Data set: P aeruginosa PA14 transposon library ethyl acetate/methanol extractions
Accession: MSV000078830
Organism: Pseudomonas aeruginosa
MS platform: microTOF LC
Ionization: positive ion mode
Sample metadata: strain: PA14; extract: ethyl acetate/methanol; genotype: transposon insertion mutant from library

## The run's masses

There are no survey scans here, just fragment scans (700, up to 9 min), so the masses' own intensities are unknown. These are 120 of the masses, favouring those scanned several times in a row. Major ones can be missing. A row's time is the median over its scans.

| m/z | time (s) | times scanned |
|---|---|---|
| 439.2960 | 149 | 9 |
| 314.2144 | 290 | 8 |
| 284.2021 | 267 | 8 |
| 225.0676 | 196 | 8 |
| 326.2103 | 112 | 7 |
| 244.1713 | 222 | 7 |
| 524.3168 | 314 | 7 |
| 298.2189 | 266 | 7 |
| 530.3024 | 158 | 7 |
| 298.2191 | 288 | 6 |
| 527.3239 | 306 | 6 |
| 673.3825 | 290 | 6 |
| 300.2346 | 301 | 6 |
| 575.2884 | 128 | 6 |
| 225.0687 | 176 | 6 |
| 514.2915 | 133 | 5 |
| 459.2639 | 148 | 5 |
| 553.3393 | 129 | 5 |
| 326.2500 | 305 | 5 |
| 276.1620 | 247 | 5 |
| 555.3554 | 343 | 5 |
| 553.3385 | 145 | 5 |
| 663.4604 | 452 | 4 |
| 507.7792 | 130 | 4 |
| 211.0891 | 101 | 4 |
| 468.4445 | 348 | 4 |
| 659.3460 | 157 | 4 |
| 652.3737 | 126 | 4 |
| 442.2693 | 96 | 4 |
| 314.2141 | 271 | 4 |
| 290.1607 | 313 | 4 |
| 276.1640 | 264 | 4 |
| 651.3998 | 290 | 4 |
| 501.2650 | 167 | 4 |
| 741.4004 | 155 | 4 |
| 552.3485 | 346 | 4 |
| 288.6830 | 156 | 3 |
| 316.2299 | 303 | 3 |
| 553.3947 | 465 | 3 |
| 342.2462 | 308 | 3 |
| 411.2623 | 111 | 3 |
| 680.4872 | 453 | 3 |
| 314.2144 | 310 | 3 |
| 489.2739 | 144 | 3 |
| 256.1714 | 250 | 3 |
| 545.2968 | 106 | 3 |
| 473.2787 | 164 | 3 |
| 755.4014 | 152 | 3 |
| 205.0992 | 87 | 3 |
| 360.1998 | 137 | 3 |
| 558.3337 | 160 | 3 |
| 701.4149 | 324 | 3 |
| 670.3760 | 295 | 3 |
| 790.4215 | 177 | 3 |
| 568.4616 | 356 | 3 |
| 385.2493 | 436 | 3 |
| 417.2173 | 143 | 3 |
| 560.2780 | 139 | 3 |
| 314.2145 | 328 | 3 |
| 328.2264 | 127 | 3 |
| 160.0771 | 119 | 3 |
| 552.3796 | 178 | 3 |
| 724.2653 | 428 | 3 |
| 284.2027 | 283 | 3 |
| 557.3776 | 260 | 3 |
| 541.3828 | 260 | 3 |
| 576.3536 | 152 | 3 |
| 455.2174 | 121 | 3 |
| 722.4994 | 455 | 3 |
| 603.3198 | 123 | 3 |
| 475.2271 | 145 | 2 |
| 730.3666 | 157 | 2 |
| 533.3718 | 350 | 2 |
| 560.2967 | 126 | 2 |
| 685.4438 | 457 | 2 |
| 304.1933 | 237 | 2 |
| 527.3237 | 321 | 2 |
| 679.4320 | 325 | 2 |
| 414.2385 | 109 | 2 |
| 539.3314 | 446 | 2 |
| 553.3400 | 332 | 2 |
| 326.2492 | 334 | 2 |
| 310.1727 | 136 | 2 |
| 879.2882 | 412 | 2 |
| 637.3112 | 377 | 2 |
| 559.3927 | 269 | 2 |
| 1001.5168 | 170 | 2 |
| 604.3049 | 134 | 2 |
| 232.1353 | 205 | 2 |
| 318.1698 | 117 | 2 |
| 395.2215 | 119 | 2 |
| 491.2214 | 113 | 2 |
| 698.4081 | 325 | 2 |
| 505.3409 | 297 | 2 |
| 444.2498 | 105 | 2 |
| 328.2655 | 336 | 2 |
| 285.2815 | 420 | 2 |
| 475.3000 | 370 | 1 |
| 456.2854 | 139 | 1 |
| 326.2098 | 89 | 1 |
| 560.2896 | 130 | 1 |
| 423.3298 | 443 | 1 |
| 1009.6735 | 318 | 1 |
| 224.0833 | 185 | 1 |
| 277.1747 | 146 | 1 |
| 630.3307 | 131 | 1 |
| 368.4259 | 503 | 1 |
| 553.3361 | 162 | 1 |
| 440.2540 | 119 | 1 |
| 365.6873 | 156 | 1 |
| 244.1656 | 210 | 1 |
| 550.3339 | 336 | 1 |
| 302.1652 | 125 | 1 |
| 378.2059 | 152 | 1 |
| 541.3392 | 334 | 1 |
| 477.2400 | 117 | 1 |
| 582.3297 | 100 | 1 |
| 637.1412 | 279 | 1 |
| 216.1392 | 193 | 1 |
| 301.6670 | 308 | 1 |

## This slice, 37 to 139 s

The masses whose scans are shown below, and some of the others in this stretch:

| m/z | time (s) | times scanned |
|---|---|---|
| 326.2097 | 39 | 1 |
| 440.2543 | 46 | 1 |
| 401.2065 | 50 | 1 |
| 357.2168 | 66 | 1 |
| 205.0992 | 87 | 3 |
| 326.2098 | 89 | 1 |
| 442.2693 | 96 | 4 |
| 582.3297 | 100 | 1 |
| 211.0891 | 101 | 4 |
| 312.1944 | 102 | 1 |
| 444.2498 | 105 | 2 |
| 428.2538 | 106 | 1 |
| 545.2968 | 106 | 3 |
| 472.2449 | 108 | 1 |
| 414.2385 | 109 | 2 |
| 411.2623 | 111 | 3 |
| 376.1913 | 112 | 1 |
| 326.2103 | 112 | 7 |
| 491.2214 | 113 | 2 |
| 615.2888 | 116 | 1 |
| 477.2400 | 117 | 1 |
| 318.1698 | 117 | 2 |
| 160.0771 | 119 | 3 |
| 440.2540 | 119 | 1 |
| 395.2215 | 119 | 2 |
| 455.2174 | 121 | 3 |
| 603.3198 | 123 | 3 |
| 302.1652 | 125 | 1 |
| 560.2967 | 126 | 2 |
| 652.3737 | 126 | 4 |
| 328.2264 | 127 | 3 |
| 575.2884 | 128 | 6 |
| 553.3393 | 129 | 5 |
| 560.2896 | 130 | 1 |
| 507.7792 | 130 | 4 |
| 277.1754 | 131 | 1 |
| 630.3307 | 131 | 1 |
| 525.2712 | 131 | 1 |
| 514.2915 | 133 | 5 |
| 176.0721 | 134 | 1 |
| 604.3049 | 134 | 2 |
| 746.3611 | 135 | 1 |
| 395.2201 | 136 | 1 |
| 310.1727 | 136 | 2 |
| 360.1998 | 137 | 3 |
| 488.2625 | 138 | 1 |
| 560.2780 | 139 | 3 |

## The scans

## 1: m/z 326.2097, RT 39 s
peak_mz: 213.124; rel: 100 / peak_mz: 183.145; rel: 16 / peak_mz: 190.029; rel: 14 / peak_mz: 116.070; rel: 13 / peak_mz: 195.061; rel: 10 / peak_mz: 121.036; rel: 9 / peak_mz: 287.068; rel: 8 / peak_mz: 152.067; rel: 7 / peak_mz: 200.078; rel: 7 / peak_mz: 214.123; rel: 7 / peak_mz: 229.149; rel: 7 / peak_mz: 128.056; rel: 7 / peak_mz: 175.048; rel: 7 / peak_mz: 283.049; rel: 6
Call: Tentative composition C16H28N3O4+. Estimated probability 0.60.
Chance of each structure for C16H27N3O4 [M+H]+: Ile-Pro-Pro, CCC(C)C(N)C(=O)N1CCCC1C(=O)N1CCCC1C(=O)O (39%); Leu-Pro-Pro, CC(C)CC(N)C(=O)N1CCCC1C(=O)N1CCCC1C(=O)O (12%); other (49%)
Assigned peaks: 214.123 = C14H16NO+; 213.124 = C10H17N2O3+; 152.067 = C3H10N3O4+; 116.070 = C5H10NO2+

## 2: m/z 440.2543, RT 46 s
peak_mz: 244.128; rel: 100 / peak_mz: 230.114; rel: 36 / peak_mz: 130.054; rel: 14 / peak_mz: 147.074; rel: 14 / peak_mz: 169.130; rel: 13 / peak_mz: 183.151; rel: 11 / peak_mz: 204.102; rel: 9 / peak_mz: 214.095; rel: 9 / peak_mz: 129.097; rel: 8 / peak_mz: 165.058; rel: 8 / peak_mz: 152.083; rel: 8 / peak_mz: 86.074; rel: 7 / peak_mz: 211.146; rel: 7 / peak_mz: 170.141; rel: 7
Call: Tentative composition C20H34N5O6+. A better scan would help confirm this. Estimated probability 0.69.
Chance of each structure for C20H33N5O6 [M+H]+: CC(C)C(NC(=O)C1CCCN1)C(=O)N1CCCC1C(=O)NC(CCC(N)=O)C(=O)O (in silico) (15%); other (85%)
Assigned peaks: 230.114 = C9H16N3O4+; 214.095 = C7H12N5O3+; 204.102 = C12H14NO2+; 152.083 = C7H10N3O+

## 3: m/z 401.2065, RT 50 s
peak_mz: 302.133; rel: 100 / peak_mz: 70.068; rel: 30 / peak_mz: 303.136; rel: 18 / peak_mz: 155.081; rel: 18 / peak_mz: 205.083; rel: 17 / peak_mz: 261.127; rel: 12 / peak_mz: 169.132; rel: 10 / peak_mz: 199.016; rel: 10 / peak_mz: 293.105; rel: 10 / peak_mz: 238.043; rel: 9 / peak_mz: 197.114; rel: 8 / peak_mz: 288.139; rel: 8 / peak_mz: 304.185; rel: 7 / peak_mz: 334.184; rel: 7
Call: Likely formula C17H28N4O7 ([M+H]+, ion C17H29N4O7+). Estimated probability 0.89. Likely class: Polypeptides. A better scan would help confirm this.
Chance of each structure for C17H28N4O7 [M+H]+: CC(C)C(N)C(=O)N1CCCC1C(=O)NCC(=O)NC(CCC(=O)O)C(=O)O (in silico) (16%); other (84%)
Assigned peaks: 334.184 = C15H28NO7+; 304.185 = C13H26N3O5+; 302.133 = C12H20N3O6+; 293.105 = C15H17O6+; 205.083 = C7H13N2O5+; 197.114 = C6H17N2O5+; 169.132 = C9H17N2O+; 155.081 = C7H11N2O2+

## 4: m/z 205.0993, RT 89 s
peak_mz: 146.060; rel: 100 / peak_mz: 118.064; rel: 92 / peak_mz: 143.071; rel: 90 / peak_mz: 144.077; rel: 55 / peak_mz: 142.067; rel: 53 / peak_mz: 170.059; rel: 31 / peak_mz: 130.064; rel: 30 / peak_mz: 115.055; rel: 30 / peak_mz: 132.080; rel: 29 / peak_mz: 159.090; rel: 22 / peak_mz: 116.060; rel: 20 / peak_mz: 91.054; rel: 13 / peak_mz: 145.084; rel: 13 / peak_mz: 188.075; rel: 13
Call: [M+H]+ of C11H12N2O2, probably Tryptophan, NC(Cc1c[nH]c2ccccc12)C(=O)O. Estimated probability 0.70.
Chance of each structure for C11H12N2O2 [M+H]+: Tryptophan, NC(Cc1c[nH]c2ccccc12)C(=O)O (70%); other (30%)
Assigned peaks: 170.059 = C11H8NO+; 159.090 = C10H11N2+ tryptophan immonium; 146.060 = C9H8NO+; 132.080 = C9H10N+ from *Cc1c[nH]c2ccccc12; 130.064 = C9H8N+ indolylmethyl (quinolinium); 118.064 = C8H8N+ from *c1c[nH]c2ccccc12; 115.055 = C9H7+; 91.054 = C7H7+

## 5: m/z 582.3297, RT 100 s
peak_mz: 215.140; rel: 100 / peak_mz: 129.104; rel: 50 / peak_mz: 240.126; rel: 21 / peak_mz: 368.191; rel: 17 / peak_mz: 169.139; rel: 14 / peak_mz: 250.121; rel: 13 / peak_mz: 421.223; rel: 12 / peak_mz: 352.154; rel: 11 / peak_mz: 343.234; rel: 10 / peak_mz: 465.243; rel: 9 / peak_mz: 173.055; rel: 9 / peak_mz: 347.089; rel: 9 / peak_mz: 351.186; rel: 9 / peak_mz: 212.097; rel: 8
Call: Likely formula C26H43N7O8 ([M+H]+, ion C26H44N7O8+). Estimated probability 0.82. Likely class: Polypeptides. A better scan would help confirm this.
Chance of each structure for C26H43N7O8 [M+H]+: CC(C)C(NC(=O)C1CCCN1C(=O)C(CCCCN)NC(=O)C(CCC(N)=O)NC(=O)C1CCC(=O)N1)C(=O)O (in silico) (14%); other (86%)
Assigned peaks: 351.186 = C13H27N4O7+; 240.126 = C13H14N5+; 215.140 = C10H19N2O3+; 129.104 = C6H13N2O+

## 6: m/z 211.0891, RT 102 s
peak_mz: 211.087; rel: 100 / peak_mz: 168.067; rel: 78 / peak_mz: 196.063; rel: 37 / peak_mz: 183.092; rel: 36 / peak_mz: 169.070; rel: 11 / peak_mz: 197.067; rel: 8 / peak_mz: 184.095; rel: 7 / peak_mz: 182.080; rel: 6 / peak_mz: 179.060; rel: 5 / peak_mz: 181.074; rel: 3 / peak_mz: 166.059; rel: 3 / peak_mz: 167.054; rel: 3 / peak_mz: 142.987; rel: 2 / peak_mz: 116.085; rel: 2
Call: [M+H]+ of C13H10N2O, probably Pyocyanin, C[n+]1c2ccccc2nc2c([O-])cccc21. Estimated probability 0.89. Likely class: Diazanaphthalenes.
Chance of each structure for C13H10N2O [M+H]+: Pyocyanin, C[n+]1c2ccccc2nc2c([O-])cccc21 (89%); other (11%)
Assigned peaks: 211.087 = C13H11N2O+ precursor; 183.092 = C12H11N2+; 181.074 = C12H9N2+; 179.060 = C12H7N2+

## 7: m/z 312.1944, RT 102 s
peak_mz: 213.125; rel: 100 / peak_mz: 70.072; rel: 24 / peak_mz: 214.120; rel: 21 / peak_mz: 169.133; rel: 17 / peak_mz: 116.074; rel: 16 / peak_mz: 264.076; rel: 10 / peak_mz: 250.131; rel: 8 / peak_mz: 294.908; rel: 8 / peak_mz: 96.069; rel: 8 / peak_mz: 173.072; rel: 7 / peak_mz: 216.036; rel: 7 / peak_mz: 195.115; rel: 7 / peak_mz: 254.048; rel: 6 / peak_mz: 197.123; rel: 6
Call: Likely Val-pro-pro, CC(C)C(N)C(=O)N1CCCC1C(=O)N1CCCC1C(=O)O or a close isomer (C15H25N3O4, [M+H]+). Estimated probability 0.71.
Assigned peaks: 213.125 = C10H17N2O3+; 195.115 = C10H15N2O2+; 169.133 = C9H17N2O+

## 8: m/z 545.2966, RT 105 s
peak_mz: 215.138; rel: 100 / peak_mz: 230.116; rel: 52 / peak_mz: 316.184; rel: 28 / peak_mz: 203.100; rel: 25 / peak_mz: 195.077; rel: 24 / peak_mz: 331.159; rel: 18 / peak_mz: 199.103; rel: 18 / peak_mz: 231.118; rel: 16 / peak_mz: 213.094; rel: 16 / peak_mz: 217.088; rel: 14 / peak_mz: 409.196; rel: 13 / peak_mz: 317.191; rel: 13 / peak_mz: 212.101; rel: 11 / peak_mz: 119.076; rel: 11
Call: Likely formula C23H40N6O9 ([M+H]+, ion C23H41N6O9+). A better scan would help confirm this. Estimated probability 0.93.
Chance of each structure for C23H40N6O9 [M+H]+: CC(C)C(NC(=O)C1CCCN1C(=O)C(NC(=O)C(CCC(N)=O)NC(=O)C(N)C(C)O)C(C)O)C(=O)O (in silico) (19%); other (81%)
Assigned peaks: 317.191 = C12H25N6O4+; 215.138 = C10H19N2O3+; 199.103 = C4H15N4O5+; 195.077 = C9H11N2O3+

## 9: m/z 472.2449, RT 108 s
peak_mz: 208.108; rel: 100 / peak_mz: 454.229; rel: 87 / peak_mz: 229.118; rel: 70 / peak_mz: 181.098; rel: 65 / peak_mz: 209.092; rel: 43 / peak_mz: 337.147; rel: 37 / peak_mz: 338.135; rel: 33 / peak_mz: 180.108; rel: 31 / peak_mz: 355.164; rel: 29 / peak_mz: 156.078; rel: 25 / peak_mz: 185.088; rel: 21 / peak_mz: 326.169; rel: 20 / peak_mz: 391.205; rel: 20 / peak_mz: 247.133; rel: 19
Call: Likely formula C20H33N5O8 ([M+H]+, ion C20H34N5O8+). A better scan would help confirm this. Estimated probability 0.75.
Assigned peaks: 454.229 = C20H32N5O7+; 391.205 = C17H31N2O8+; 338.135 = C15H20N3O6+; 247.133 = C15H19O3+; 229.118 = C10H17N2O4+; 209.092 = C10H13N2O3+; 208.108 = C10H14N3O2+; 181.098 = C9H13N2O2+; 156.078 = C6H10N3O2+

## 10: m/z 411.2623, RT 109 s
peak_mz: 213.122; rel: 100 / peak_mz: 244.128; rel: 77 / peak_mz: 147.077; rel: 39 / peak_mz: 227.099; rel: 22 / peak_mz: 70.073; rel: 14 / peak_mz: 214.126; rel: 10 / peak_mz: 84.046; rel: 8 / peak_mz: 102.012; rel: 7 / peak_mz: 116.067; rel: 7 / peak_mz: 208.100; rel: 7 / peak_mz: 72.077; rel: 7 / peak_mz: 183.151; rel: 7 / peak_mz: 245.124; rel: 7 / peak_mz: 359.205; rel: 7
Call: Tentative composition C20H35N4O5+. A better scan would help confirm this. Estimated probability 0.67.
Chance of each structure for C20H34N4O5 [M+H]+: CC(C)C(N)C(=O)NC(C(=O)N1CCCC1C(=O)N1CCCC1C(=O)O)C(C)C (27%); CC(C)C(N)C(=O)N1CCCC1C(=O)OC(=O)C1CCCN1C(=O)C(N)C(C)C (5%); other (68%)
Assigned peaks: 359.205 = C19H27N4O3+; 245.124 = C9H17N4O4+; 244.128 = C10H18N3O4+; 213.122 = C10H17N2O3+; 183.151 = C10H19N2O+; 147.077 = C5H11N2O3+; 84.046 = C4H6NO+

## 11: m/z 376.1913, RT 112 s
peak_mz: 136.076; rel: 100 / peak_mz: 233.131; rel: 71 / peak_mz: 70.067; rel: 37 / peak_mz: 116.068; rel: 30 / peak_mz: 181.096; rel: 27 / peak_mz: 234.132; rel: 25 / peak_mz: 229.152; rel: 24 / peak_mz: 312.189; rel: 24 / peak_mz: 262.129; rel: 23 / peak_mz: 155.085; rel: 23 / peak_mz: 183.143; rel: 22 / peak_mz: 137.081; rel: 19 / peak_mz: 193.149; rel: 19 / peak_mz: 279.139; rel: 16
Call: Tentative composition C19H26N3O5+. A better scan would help confirm this. Estimated probability 0.68.
Chance of each structure for C19H25N3O5 [M+H]+: Pro-Tyr-Pro, O=C(NC(Cc1ccc(O)cc1)C(=O)N1CCCC1C(=O)O)C1CCCN1 (24%); other (76%)
Assigned peaks: 229.152 = C11H21N2O3+; 181.096 = C9H13N2O2+; 155.085 = C12H11+; 136.076 = C8H10NO+

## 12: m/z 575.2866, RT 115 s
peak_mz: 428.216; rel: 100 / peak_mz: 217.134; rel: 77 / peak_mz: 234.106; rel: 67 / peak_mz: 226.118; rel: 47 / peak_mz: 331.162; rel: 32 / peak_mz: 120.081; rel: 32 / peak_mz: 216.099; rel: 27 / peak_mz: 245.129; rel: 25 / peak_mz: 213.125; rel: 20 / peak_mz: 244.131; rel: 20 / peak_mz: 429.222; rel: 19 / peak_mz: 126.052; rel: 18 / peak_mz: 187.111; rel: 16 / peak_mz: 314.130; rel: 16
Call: [M+H]+ of C27H38N6O8; a weak lead is NC(=O)CCC(NC(=O)C1CCCN1C(=O)C1CCCN1C(=O)C(N)Cc1ccccc1)C(=O)NC(CO)C(=O)O or something close to it. Estimated probability 0.66. Likely class: Polypeptides. A better scan would help confirm this.
Assigned peaks: 245.129 = C14H17N2O2+; 234.106 = C8H16N3O5+; 226.118 = C10H16N3O3+; 217.134 = C13H17N2O+; 187.111 = C13H15O+; 120.081 = C8H10N+

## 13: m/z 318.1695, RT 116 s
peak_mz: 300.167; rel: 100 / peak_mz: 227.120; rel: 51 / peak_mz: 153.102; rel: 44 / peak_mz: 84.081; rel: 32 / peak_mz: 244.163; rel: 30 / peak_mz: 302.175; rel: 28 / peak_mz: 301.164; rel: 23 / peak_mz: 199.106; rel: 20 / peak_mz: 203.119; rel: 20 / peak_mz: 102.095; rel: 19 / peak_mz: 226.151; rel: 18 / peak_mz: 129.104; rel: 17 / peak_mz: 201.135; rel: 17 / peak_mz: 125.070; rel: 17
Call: Tentative composition C18H24NO4+. A better scan would help confirm this. Some main peaks are unassigned, so the spectrum may be mixed.

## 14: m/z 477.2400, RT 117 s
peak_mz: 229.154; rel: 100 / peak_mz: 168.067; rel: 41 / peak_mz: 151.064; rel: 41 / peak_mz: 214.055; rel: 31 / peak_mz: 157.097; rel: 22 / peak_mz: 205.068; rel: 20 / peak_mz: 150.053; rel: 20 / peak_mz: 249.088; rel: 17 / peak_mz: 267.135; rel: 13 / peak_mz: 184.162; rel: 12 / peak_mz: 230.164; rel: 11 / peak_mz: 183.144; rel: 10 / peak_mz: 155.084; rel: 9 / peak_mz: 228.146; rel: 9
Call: Likely formula C20H36N4O7S ([M+H]+, ion C20H37N4O7S+). A better scan would help confirm this. Estimated probability 0.83.
Chance of each structure for C20H36N4O7S [M+H]+: CCC(C)C(NC(=O)C1CCCN1C(=O)C(CCS(C)=O)NC(=O)C(N)C(C)O)C(=O)O (in silico) (7%); CC(C)CC(NC(=O)C1CCCN1C(=O)C(CCS(C)=O)NC(=O)C(N)C(C)O)C(=O)O (in silico) (3%); other (90%)
Assigned peaks: 230.164 = C14H20N3+; 229.154 = C11H21N2O3+; 214.055 = C9H12NO3S+; 205.068 = C12H13OS+; 157.097 = C7H13N2O2+; 155.084 = C12H11+

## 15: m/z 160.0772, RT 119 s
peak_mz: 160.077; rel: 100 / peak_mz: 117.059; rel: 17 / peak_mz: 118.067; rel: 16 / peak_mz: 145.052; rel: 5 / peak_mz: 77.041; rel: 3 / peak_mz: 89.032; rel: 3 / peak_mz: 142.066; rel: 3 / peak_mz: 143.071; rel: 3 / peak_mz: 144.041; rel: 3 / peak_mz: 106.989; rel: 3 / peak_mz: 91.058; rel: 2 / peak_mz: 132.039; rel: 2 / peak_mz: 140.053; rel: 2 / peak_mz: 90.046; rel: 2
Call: Ion formula C10H10NO+; adduct and structure open. A better scan would help confirm this.

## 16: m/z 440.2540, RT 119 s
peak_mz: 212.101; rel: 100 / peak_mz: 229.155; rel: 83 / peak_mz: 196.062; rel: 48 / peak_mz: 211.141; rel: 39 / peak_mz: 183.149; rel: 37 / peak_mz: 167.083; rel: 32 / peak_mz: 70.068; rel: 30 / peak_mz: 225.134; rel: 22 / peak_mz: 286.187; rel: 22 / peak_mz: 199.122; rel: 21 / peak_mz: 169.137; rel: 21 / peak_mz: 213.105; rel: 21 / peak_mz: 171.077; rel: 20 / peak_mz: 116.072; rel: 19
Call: Likely formula C20H33N5O6 ([M+H]+, ion C20H34N5O6+). A better scan would help confirm this. Estimated probability 0.86.
Chance of each structure for C20H33N5O6 [M+H]+: CCC(C)C(N)C(=O)N1CCCC1C(=O)NC(CC(N)=O)C(=O)N1CCCC1C(=O)O (in silico) (5%); CC(C)CC(N)C(=O)N1CCCC1C(=O)NC(CC(N)=O)C(=O)N1CCCC1C(=O)O (in silico) (5%); other (90%)
Assigned peaks: 286.187 = C12H24N5O3+; 229.155 = C11H21N2O3+; 211.141 = C6H19N4O4+; 199.122 = C13H15N2+; 183.149 = C10H19N2O+; 171.077 = C7H11N2O3+; 167.083 = C8H11N2O2+; 116.072 = C5H10NO2+

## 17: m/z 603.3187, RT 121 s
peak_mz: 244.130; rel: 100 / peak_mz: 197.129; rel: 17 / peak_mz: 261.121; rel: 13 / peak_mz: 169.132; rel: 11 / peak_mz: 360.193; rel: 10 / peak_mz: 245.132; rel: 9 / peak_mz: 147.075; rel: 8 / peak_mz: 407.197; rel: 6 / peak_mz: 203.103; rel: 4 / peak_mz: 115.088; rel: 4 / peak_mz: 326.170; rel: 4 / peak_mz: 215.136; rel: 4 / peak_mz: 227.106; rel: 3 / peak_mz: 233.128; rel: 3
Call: Likely CC(C)C(N)C(=O)N1CCCC1C(=O)NC(Cc1ccc(O)cc1)C(=O)N1CCCC1C(=O)NC(CCC(N)=O)C(=O)O or a close isomer (C29H42N6O8, [M+H]+). Estimated probability 0.73. Likely class: Polypeptides. A better scan would help confirm this.
Assigned peaks: 197.129 = C10H17N2O2+

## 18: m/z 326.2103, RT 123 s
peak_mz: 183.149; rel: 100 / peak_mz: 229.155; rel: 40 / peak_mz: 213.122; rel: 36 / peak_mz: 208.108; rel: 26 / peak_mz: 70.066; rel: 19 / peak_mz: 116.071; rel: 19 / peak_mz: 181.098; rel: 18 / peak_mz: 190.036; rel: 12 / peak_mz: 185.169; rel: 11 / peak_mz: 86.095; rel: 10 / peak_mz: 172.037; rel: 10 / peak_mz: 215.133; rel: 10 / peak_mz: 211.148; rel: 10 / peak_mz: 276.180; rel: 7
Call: Tentative composition C16H28N3O4+. A better scan would help confirm this. Estimated probability 0.75.
Chance of each structure for C16H27N3O4 [M+H]+: Ile-Pro-Pro, CCC(C)C(N)C(=O)N1CCCC1C(=O)N1CCCC1C(=O)O (13%); Leu-Pro-Pro, CC(C)CC(N)C(=O)N1CCCC1C(=O)N1CCCC1C(=O)O (11%); Pro-Ile-Pro, CCC(C)C(NC(=O)C1CCCN1)C(=O)N1CCCC1C(=O)O (6%); Pro-Leu-Pro, CC(C)CC(NC(=O)C1CCCN1)C(=O)N1CCCC1C(=O)O (4%); other (66%)
Assigned peaks: 229.155 = C11H21N2O3+; 213.122 = C10H17N2O3+; 208.108 = C10H14N3O2+; 183.149 = C10H19N2O+; 181.098 = C9H13N2O2+; 116.071 = C5H10NO2+; 86.095 = C5H12N+; 70.066 = C4H8N+

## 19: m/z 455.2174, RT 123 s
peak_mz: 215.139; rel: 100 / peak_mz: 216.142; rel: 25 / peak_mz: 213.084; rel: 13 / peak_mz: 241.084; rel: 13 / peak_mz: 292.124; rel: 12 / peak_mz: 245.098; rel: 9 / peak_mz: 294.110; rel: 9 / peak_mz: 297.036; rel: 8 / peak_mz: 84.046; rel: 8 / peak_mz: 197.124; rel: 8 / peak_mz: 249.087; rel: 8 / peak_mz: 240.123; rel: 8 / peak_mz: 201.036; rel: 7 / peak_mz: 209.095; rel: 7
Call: Likely formula C20H30N4O8 ([M+H]+, ion C20H31N4O8+). Estimated probability 0.91. Likely class: Polypeptides. A better scan would help confirm this.
Chance of each structure for C20H30N4O8 [M+H]+: CC(C)C(NC(=O)C1CCCN1C(=O)C(CCC(=O)O)NC(=O)C1CCC(=O)N1)C(=O)O (in silico) (20%); other (80%)
Assigned peaks: 297.036 = C11H9N2O8+; 249.087 = C12H13N2O4+; 240.123 = C12H18NO4+; 215.139 = C10H19N2O3+; 213.084 = C4H13N4O6+; 209.095 = C15H13O+; 197.124 = C5H17N4O4+; 84.046 = C4H6NO+

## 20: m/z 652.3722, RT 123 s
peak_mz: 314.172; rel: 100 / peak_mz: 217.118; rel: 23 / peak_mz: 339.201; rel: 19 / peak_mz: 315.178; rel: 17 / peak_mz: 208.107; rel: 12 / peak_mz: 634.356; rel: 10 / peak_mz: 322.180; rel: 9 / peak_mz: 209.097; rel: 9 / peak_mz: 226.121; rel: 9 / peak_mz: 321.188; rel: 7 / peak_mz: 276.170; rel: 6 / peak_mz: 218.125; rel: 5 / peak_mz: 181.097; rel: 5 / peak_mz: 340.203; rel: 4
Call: Likely formula C30H49N7O9 ([M+H]+, ion C30H50N7O9+). Estimated probability 0.90. Likely class: Polypeptides.
Chance of each structure for C30H49N7O9 [M+H]+: CC(C)CC(NC(=O)C1CCCN1C(=O)C(N)CCC(N)=O)C(=O)N1CCCC1C(=O)N1CCCC1C(=O)NC(C(=O)O)C(C)O (in silico) (13%); other (87%)
Assigned peaks: 634.356 = C30H48N7O8+; 226.121 = C15H16NO+; 208.107 = C10H14N3O2+; 181.097 = C9H13N2O2+

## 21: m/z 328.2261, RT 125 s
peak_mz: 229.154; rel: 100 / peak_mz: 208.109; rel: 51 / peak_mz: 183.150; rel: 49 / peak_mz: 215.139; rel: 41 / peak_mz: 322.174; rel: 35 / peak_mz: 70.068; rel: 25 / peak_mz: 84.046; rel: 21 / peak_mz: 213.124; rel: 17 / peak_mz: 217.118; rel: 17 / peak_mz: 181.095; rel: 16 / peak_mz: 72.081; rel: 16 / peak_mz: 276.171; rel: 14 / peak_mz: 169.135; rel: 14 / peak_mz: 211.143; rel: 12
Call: Tentative composition C16H30N3O4+. Estimated probability 0.58.
Chance of each structure for C16H29N3O4 [M+H]+: CCC(C)C(NC(=O)C1CCCN1C(=O)C(N)C(C)C)C(=O)O (21%); Diprotin B, CC(C)CC(NC(=O)C1CCCN1C(=O)C(N)C(C)C)C(=O)O (10%); Ile-Pro-Val, CCC(C)C(N)C(=O)N1CCCC1C(=O)NC(C(=O)O)C(C)C (5%); other (64%)
Assigned peaks: 276.171 = C15H22N3O2+; 229.154 = C11H21N2O3+; 217.118 = C9H17N2O4+; 215.139 = C10H19N2O3+; 213.124 = C10H17N2O3+; 211.143 = C11H19N2O2+; 183.150 = C10H19N2O+; 181.095 = C9H13N2O2+; 169.135 = C9H17N2O+; 84.046 = C4H6NO+; 72.081 = C4H10N+

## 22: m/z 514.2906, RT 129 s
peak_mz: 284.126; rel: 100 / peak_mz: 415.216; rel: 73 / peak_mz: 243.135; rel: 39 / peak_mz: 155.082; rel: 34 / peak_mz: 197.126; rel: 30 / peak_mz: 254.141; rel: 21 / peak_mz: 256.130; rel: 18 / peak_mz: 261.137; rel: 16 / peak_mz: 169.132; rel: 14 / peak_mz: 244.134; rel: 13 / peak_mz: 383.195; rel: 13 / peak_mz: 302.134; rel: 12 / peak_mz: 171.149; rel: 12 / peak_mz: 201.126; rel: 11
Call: Likely formula C23H39N5O8 ([M+H]+, ion C23H40N5O8+). A better scan would help confirm this. Estimated probability 0.73.
Assigned peaks: 415.216 = C18H31N4O7+; 284.126 = C12H18N3O5+; 244.134 = C15H18NO2+; 171.149 = C9H19N2O+; 155.082 = C7H11N2O2+

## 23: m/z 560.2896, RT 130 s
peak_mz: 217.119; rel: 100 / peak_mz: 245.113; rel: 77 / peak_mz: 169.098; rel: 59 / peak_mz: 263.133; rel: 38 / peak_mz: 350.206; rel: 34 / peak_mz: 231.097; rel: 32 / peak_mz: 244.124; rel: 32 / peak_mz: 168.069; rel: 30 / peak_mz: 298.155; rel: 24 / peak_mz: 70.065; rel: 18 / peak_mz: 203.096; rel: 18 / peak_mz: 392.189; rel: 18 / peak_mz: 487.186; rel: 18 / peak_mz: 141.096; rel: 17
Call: Likely formula C24H41N5O10 ([M+H]+, ion C24H42N5O10+). A better scan would help confirm this. Estimated probability 0.80.
Chance of each structure for C24H41N5O10 [M+H]+: CCC(C)C(NC(=O)C(CCC(=O)O)NC(=O)C(N)C(C)O)C(=O)N1CCCC1C(=O)NC(C(=O)O)C(C)O (in silico) (9%); CC(C)CC(NC(=O)C(CCC(=O)O)NC(=O)C(N)C(C)O)C(=O)N1CCCC1C(=O)NC(C(=O)O)C(C)O (in silico) (5%); other (86%)
Assigned peaks: 392.189 = C17H30NO9+; 298.155 = C17H20N3O2+; 263.133 = C9H19N4O5+; 245.113 = C10H17N2O5+; 244.124 = C5H18N5O6+; 231.097 = C9H15N2O5+; 217.119 = C9H17N2O4+; 169.098 = C8H13N2O2+; 70.065 = C4H8N+

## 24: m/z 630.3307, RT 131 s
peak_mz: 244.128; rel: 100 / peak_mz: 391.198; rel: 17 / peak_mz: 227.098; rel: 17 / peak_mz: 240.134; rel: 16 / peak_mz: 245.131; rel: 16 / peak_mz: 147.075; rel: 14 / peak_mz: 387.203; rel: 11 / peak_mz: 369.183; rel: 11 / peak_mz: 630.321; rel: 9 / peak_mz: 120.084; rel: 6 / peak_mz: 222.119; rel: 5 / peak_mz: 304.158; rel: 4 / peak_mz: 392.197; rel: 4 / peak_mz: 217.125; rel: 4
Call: Likely formula C30H43N7O8 ([M+H]+, ion C30H44N7O8+). Estimated probability 0.86. Likely class: Polypeptides. A better scan would help confirm this.
Chance of each structure for C30H43N7O8 [M+H]+: NCCCCC(NC(=O)C1CCC(=O)N1)C(=O)NC(Cc1ccccc1)C(=O)N1CCCC1C(=O)NC(CCC(N)=O)C(=O)O (in silico) (19%); other (81%)
Assigned peaks: 630.321 = C30H44N7O8+ precursor; 369.183 = C21H25N2O4+; 240.134 = C11H18N3O3+; 227.098 = C5H15N4O6+; 222.119 = C6H16N5O4+

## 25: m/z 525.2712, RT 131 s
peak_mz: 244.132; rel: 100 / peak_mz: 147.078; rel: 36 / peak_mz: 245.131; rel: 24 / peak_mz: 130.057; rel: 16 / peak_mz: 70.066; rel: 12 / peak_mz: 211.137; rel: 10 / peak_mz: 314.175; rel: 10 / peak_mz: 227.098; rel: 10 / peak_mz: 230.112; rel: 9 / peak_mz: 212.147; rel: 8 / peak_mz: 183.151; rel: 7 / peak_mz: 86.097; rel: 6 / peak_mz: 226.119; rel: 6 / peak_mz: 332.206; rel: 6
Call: Likely formula C23H36N6O8 ([M+H]+, ion C23H37N6O8+). A better scan would help confirm this. Estimated probability 0.78.
Assigned peaks: 314.175 = C19H24NO3+; 244.132 = C15H18NO2+; 227.098 = C5H15N4O6+; 226.119 = C10H16N3O3+; 183.151 = C10H19N2O+; 147.078 = C5H11N2O3+; 86.097 = C5H12N+; 70.066 = C4H8N+

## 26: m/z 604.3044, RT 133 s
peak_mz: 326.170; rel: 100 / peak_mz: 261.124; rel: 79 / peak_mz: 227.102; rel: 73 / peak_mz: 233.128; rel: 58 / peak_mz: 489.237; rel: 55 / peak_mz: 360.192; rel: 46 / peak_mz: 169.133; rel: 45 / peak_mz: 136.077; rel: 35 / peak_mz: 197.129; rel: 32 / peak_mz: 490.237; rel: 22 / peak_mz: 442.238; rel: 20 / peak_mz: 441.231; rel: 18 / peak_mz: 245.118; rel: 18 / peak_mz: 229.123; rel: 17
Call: Likely beta-casochemotide-1, CC(C)C(NC(=O)C1CCCN1C(=O)C(N)Cc1ccc(O)cc1)C(=O)NC(CCC(=O)O)C(=O)N1CCCC1C(=O)O or a close isomer (C29H41N5O9, [M+H]+). Estimated probability 0.73.
Assigned peaks: 490.237 = C28H32N3O5+; 489.237 = C24H33N4O7+; 245.118 = C15H17O3+; 233.128 = C13H17N2O2+; 229.123 = C15H17O2+; 227.102 = C10H15N2O4+; 197.129 = C10H17N2O2+; 169.133 = C9H17N2O+; 136.077 = C8H10NO+

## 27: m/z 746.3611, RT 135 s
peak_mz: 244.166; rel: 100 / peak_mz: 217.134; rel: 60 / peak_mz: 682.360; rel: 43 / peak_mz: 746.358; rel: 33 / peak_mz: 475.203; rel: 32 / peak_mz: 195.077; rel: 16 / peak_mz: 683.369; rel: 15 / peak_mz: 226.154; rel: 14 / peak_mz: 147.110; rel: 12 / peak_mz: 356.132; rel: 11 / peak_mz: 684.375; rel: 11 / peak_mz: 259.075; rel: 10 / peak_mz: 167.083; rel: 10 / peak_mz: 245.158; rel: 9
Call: Likely formula C35H51N7O9S ([M+H]+, ion C35H52N7O9S+). A better scan would help confirm this. Estimated probability 0.72.
Chance of each structure for C35H51N7O9S [M+H]+: CS(=O)CCC(NC(=O)C1CCC(=O)N1)C(=O)N1CCCC1C(=O)NC(Cc1ccccc1)C(=O)N1CCCC1C(=O)NC(CCCCN)C(=O)O (in silico) (14%); other (86%)
Assigned peaks: 746.358 = C35H52N7O9S+ precursor; 684.375 = C34H50N7O8+; 683.369 = C35H51N6O8+; 244.166 = C11H22N3O3+; 226.154 = C11H20N3O2+; 217.134 = C13H17N2O+; 195.077 = C9H11N2O3+; 167.083 = C8H11N2O2+

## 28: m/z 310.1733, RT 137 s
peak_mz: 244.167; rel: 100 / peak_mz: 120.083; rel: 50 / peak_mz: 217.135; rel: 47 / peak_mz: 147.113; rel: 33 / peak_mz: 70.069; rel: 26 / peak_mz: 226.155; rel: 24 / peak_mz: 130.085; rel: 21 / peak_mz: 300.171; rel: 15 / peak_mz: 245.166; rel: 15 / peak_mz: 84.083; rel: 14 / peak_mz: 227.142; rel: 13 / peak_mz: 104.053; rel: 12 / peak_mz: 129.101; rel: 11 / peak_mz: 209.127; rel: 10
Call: Tentative composition C19H21FN3+. A better scan would help confirm this. Some main peaks are unassigned, so the spectrum may be mixed.

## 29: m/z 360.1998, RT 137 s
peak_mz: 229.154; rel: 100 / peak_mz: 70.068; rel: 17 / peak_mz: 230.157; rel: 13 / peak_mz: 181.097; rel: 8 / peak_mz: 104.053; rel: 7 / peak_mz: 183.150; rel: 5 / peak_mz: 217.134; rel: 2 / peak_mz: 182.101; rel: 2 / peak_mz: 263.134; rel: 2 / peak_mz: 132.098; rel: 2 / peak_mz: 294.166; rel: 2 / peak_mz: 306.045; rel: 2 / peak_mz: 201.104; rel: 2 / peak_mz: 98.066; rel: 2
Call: Tentative composition C16H30N3O4S+. A better scan would help confirm this. Estimated probability 0.62.
Chance of each structure for C16H29N3O4S [M+H]+: Met-Pro-Ile, CCC(C)C(NC(=O)C1CCCN1C(=O)C(N)CCSC)C(=O)O (21%); Met-Pro-Leu, CSCCC(N)C(=O)N1CCCC1C(=O)NC(CC(C)C)C(=O)O (5%); CSCCC(N)C(=O)N1CCC(C(=O)NC(C(=O)O)C(C)C)CC1 (3%); other (71%)
Assigned peaks: 229.154 = C11H21N2O3+; 183.150 = C10H19N2O+; 181.097 = C9H13N2O2+; 104.053 = C4H10NS+

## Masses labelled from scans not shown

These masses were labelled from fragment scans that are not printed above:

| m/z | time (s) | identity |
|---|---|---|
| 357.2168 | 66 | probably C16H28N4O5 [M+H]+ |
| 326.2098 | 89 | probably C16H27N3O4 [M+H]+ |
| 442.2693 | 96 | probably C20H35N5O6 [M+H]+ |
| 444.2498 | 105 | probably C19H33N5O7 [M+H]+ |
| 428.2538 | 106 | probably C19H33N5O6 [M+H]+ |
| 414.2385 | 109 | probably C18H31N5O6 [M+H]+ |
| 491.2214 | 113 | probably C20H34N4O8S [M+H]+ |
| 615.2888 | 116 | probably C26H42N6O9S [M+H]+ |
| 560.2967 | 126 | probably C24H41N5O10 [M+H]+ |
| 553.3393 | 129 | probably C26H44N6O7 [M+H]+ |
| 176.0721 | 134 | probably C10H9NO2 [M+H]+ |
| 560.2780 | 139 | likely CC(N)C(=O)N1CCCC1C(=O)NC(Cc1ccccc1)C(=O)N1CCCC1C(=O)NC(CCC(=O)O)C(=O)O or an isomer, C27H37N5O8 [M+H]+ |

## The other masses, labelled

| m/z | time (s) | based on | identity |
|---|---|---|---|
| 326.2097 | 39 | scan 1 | tentatively C16H28N3O4+ |
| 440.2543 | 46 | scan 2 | tentatively C20H34N5O6+ |
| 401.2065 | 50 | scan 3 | probably C17H28N4O7 [M+H]+ |
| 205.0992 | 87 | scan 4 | likely Tryptophan, C11H12N2O2 [M+H]+ |
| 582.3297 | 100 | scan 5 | probably C26H43N7O8 [M+H]+ |
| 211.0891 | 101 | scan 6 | likely Pyocyanin, C13H10N2O [M+H]+ |
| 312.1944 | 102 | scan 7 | likely Val-pro-pro or an isomer, C15H25N3O4 [M+H]+ |
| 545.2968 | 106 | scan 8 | probably C23H40N6O9 [M+H]+ |
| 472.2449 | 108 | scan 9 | probably C20H33N5O8 [M+H]+ |
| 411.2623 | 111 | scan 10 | tentatively C20H35N4O5+ |
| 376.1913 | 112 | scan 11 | tentatively C19H26N3O5+ |
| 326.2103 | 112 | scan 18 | tentatively C16H28N3O4+ |
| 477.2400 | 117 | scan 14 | probably C20H36N4O7S [M+H]+ |
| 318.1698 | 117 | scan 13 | tentatively C18H24NO4+ (the spectrum may be mixed) |
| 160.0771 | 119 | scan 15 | probably C10H10NO+ |
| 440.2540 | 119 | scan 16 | probably C20H33N5O6 [M+H]+ |
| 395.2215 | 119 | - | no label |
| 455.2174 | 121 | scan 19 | probably C20H30N4O8 [M+H]+ |
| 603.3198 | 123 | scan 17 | likely CC(C)C(N)C(=O)N1CCCC1C(=O)NC(Cc1ccc(O)cc1)C(=O)N1CCCC1C(=O)NC(CCC(N)=O)C(=O)O or an isomer, C29H42N6O8 [M+H]+ |
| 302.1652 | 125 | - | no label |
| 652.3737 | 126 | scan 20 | probably C30H49N7O9 [M+H]+ |
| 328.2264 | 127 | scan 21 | tentatively C16H30N3O4+ |
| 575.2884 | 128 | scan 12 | tentatively NC(=O)CCC(NC(=O)C1CCCN1C(=O)C1CCCN1C(=O)C(N)Cc1ccccc1)C(=O)NC(CO)C(=O)O or an isomer, C27H38N6O8 [M+H]+ |
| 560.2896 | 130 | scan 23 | probably C24H41N5O10 [M+H]+ |
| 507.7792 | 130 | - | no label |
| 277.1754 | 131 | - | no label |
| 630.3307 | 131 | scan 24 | probably C30H43N7O8 [M+H]+ |
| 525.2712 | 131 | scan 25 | probably C23H36N6O8 [M+H]+ |
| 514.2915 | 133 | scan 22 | probably C23H39N5O8 [M+H]+ |
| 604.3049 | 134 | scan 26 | likely beta-casochemotide-1 or an isomer, C29H41N5O9 [M+H]+ |
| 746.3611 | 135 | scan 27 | probably C35H51N7O9S [M+H]+ |
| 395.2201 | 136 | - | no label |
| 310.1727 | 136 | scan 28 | tentatively C19H21FN3+ (the spectrum may be mixed) |
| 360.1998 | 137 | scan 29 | tentatively C16H30N3O4S+ |
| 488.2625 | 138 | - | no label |